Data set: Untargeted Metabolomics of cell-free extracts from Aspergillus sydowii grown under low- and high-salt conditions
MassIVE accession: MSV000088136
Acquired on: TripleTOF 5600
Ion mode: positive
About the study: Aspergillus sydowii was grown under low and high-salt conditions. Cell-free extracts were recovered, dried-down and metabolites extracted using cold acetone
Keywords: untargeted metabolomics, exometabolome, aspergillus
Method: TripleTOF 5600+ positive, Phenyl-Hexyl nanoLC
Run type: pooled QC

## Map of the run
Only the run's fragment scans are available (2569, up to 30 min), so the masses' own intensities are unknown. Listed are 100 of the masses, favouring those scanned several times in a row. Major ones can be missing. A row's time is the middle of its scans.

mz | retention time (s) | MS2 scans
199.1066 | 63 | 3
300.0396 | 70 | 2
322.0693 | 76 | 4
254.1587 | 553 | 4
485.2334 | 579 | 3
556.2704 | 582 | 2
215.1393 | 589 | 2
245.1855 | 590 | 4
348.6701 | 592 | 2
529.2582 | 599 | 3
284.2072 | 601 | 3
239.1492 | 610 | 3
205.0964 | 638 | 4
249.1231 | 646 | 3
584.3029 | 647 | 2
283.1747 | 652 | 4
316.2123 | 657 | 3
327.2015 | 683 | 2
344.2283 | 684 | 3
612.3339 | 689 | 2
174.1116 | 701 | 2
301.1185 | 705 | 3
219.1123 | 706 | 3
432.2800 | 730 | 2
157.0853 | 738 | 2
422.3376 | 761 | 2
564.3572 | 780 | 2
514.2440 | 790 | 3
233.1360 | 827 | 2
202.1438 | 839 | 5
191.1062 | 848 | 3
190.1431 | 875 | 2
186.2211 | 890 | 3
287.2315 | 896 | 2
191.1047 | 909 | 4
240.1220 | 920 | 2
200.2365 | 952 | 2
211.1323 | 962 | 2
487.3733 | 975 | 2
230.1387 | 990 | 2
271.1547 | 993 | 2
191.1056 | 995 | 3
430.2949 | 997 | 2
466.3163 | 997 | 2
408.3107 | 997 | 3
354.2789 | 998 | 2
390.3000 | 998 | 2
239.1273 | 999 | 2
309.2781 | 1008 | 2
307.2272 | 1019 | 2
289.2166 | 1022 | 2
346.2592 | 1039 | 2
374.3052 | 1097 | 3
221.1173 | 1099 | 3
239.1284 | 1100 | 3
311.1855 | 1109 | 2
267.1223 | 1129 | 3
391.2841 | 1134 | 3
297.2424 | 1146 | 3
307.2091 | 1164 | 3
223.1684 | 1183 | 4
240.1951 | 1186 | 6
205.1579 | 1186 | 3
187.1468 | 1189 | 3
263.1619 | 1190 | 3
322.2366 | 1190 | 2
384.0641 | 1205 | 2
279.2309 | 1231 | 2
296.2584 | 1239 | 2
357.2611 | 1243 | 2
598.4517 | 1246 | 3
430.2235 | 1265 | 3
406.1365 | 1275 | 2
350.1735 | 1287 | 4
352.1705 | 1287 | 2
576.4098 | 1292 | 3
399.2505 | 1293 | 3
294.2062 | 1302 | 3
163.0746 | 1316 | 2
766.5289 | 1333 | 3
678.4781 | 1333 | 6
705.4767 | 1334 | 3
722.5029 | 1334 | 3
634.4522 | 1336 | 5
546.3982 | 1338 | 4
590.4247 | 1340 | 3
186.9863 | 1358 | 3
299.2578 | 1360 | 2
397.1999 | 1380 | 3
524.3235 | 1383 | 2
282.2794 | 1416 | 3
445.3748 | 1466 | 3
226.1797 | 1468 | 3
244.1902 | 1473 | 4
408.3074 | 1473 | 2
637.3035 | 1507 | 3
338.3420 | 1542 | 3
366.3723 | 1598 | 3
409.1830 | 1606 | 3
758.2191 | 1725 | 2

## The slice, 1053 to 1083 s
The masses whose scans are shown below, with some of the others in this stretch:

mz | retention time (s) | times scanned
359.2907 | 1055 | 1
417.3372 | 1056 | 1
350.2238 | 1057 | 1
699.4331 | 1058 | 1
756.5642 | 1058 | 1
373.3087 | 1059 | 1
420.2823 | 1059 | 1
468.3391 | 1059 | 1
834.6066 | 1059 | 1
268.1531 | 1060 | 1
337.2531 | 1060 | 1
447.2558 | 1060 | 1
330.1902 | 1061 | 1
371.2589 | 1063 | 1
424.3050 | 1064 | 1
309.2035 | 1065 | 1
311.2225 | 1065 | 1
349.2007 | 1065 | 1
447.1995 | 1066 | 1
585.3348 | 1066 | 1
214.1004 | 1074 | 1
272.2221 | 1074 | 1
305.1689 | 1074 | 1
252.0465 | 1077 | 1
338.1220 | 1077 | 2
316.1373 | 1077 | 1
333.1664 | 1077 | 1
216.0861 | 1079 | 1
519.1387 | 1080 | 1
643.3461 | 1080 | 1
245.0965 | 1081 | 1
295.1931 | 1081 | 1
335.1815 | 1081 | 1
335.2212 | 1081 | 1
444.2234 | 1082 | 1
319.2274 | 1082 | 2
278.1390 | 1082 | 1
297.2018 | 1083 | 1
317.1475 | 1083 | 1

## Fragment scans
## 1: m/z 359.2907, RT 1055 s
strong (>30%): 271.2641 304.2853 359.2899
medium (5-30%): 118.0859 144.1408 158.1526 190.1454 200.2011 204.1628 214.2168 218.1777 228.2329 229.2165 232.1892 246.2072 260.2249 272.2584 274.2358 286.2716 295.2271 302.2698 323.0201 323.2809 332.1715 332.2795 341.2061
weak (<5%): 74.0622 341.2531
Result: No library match. Formula: undetermined. Losses from the precursor: HCN to 332.2795. Small ions: 118.0859 C5H12NO2+.

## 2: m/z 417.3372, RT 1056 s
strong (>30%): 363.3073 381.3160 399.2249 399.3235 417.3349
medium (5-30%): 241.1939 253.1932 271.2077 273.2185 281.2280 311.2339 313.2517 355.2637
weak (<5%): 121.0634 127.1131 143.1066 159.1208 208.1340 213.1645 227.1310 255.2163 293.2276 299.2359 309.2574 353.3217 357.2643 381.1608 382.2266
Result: C27H45O3+; most likely C27H44O3 as [M+H]+. No structure assigned. Likely class: Steroids and steroid derivatives.

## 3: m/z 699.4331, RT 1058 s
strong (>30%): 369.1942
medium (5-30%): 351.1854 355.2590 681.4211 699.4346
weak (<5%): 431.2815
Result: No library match. Candidate ion formulas, none certain: C36H64N2O9P+, score 0.19.

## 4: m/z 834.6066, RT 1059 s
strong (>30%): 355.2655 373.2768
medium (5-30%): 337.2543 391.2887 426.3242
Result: Ion formula C48H84NO10+; adduct and structure open.

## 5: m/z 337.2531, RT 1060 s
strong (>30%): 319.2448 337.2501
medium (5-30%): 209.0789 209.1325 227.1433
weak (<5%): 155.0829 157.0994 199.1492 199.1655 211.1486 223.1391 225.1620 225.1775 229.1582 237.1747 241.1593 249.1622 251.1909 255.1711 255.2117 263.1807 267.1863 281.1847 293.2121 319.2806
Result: Best ion formula, uncertain: C24H33O+.

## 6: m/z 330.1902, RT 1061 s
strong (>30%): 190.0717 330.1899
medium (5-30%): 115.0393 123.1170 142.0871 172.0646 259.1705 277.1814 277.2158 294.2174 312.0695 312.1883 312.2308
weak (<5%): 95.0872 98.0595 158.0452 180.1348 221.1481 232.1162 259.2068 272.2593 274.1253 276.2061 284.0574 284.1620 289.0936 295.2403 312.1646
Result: Best ion formula, uncertain: C16H28NO6+. This ion alone may not settle the call.

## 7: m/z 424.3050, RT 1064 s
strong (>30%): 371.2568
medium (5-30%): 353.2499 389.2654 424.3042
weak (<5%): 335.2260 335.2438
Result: [M+NH4]+ of C24H38O5; best candidate, uncertain: 3-Dehydrocholic acid, CC(CCC(=O)O)C1CCC2C3C(O)CC4CC(=O)CCC4(C)C3CC(O)C12C. Likely class: Steroids and steroid derivatives.
Candidates for C24H38O5 [M+NH4]+, with the chance of each: 67% 3-Dehydrocholic acid, CC(CCC(=O)O)C1CCC2C3C(O)CC4CC(=O)CCC4(C)C3CC(O)C12C | 33% something else

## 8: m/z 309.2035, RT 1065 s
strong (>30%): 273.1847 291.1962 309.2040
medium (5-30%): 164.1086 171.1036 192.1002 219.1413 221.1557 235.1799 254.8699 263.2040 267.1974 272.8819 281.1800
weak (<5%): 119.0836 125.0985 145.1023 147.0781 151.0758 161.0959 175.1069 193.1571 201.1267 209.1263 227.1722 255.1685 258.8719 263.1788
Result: Best ion formula, uncertain: C18H29O4+. A better scan would help confirm this.

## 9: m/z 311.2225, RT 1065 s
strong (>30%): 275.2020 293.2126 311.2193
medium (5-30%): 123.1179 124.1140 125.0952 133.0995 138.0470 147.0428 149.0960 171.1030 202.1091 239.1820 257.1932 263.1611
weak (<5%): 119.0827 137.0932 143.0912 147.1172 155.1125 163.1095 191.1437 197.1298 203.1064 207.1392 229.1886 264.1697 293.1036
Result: Ion formula C18H31O4+; adduct and structure open.

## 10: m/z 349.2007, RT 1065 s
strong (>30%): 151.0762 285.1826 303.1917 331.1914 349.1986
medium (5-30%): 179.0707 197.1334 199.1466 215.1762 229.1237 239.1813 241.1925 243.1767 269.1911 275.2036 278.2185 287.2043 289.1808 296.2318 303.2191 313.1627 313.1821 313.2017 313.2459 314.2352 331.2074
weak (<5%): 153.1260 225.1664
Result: C20H29O5+; most likely C20H28O5 as [M+H]+. No structure assigned.

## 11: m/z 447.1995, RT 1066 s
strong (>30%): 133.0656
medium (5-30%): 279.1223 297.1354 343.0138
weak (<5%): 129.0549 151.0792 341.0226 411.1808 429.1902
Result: Ion formula C24H31O8+; adduct and structure open. Likely class: Benzene and substituted derivatives.

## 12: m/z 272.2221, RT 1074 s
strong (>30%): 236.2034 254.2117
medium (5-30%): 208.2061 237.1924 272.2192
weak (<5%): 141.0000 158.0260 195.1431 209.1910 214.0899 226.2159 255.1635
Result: C15H30NO3+; most likely C15H29NO3 as [M+H]+. No structure assigned.

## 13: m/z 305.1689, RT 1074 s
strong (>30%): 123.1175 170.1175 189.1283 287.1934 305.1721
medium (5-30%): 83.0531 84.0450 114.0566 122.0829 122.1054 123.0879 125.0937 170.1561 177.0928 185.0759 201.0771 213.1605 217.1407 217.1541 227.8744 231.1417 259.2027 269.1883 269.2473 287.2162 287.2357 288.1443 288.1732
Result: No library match. Candidate ion formulas, none certain: C13H25N2O6+, score 0.52. If right, neutral C13H24N2O6, [M+H]+. Losses from the precursor: NH3 to 288.1443. Small ions: 170.1561 C10H20NO+, 123.1175 C9H15+, 114.0566 C5H8NO2+, 84.0450 C4H6NO+. Possible markers: 84.0450 (glutamate or glutamine fragment).

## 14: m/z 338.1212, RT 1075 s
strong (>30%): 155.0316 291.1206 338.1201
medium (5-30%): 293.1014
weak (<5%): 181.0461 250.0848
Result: C14H21NNaO7+; most likely C14H21NO7 as [M+Na]+. No structure assigned.

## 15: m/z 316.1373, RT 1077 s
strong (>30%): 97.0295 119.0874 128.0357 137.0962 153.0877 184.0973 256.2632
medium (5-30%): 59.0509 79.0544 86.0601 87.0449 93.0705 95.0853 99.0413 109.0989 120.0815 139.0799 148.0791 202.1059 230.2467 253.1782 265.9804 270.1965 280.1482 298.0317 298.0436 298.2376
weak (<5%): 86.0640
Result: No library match. Formula: undetermined. Losses from the precursor: C5H8O4 to 184.0973. Small ions: 120.0815 C8H10N+, 93.0705 C7H9+, 87.0449 C4H7O2+, 86.0601 C4H8NO+, 59.0509 C3H7O+.

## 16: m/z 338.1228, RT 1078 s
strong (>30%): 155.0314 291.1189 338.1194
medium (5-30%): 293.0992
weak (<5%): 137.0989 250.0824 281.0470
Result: C14H21NNaO7+; most likely C14H21NO7 as [M+Na]+. No structure assigned.

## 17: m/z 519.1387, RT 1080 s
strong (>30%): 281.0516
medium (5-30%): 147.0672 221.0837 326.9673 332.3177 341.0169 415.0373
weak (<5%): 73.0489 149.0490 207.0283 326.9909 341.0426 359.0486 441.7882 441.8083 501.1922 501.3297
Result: Reads as siloxane background ion.

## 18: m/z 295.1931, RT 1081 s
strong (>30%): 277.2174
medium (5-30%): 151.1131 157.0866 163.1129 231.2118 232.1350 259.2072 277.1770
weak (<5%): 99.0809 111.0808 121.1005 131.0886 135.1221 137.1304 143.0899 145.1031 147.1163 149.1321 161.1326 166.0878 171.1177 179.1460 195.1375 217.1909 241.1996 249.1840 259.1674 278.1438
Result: Best ion formula, uncertain: C17H27O4+. Much of the strong signal is not assigned to this ion.

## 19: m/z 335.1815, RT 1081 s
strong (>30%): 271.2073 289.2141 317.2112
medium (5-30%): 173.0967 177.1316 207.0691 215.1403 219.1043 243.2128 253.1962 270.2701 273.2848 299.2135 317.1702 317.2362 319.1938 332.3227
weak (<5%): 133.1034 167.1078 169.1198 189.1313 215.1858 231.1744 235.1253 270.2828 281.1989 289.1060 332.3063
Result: Best ion formula, uncertain: C14H27N2O7+. This spectrum alone may not be enough to confirm it. Much of the strong signal is not assigned to this ion.

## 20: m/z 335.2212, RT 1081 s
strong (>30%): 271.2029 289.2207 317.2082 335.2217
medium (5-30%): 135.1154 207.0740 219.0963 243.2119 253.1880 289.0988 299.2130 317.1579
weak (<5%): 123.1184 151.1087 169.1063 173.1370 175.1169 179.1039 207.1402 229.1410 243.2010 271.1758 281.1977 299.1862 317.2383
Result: C20H31O4+; most likely C20H30O4 as [M+H]+. No structure assigned.

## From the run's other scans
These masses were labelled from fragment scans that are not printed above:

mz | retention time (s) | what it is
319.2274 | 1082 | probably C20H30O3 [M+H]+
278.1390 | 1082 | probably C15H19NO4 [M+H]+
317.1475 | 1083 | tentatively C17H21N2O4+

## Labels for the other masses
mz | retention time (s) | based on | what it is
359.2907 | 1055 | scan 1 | not assigned
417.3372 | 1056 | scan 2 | probably C27H44O3 [M+H]+
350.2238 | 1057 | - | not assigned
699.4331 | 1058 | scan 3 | not assigned
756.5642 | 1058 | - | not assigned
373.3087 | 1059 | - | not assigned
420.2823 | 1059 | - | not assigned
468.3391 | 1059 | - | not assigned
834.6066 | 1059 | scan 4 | C48H84NO10+
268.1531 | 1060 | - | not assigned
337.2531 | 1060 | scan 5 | tentatively C24H33O+
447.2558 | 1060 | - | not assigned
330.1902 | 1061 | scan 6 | tentatively C16H28NO6+
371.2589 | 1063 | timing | probably [M+H-2H2O]+ of the molecule that gives 424.3050 (tentatively 3-Dehydrocholic acid)
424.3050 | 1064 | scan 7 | tentatively 3-Dehydrocholic acid, C24H38O5 [M+NH4]+
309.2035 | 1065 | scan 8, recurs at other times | tentatively C18H29O4+ (perhaps background, or a peak's tail)
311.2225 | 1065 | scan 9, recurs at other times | C18H31O4+ (perhaps background, or a peak's tail)
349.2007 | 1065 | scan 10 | probably C20H28O5 [M+H]+
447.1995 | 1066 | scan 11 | C24H31O8+
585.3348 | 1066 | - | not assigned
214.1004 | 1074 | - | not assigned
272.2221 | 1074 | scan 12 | probably C15H29NO3 [M+H]+
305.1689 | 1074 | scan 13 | not assigned
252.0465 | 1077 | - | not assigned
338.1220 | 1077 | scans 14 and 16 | probably C14H21NO7 [M+Na]+
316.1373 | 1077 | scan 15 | not assigned
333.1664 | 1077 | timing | probably [M+NH4]+ of the molecule that gives 338.1220 (C14H21NO7)
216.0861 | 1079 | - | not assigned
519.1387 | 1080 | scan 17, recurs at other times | probably a siloxane background ion (perhaps background, or a peak's tail)
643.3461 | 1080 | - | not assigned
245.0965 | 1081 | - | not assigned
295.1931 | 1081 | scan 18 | tentatively C17H27O4+ (the spectrum may be mixed)
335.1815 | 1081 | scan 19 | tentatively C14H27N2O7+ (the spectrum may be mixed)
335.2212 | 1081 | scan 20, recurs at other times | probably C20H30O4 [M+H]+ (perhaps background, or a peak's tail)
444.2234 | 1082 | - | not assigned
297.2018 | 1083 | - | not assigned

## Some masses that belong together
- At 1064 s, 2 masses probably come from one molecule, tentatively 3-Dehydrocholic acid (C24H38O5): 424.3050 [M+NH4]+ and 371.2589 [M+H-2H2O]+.
- At 1077 s, 2 masses probably come from one molecule, C14H21NO7: 338.1220 [M+Na]+ and 333.1664 [M+NH4]+.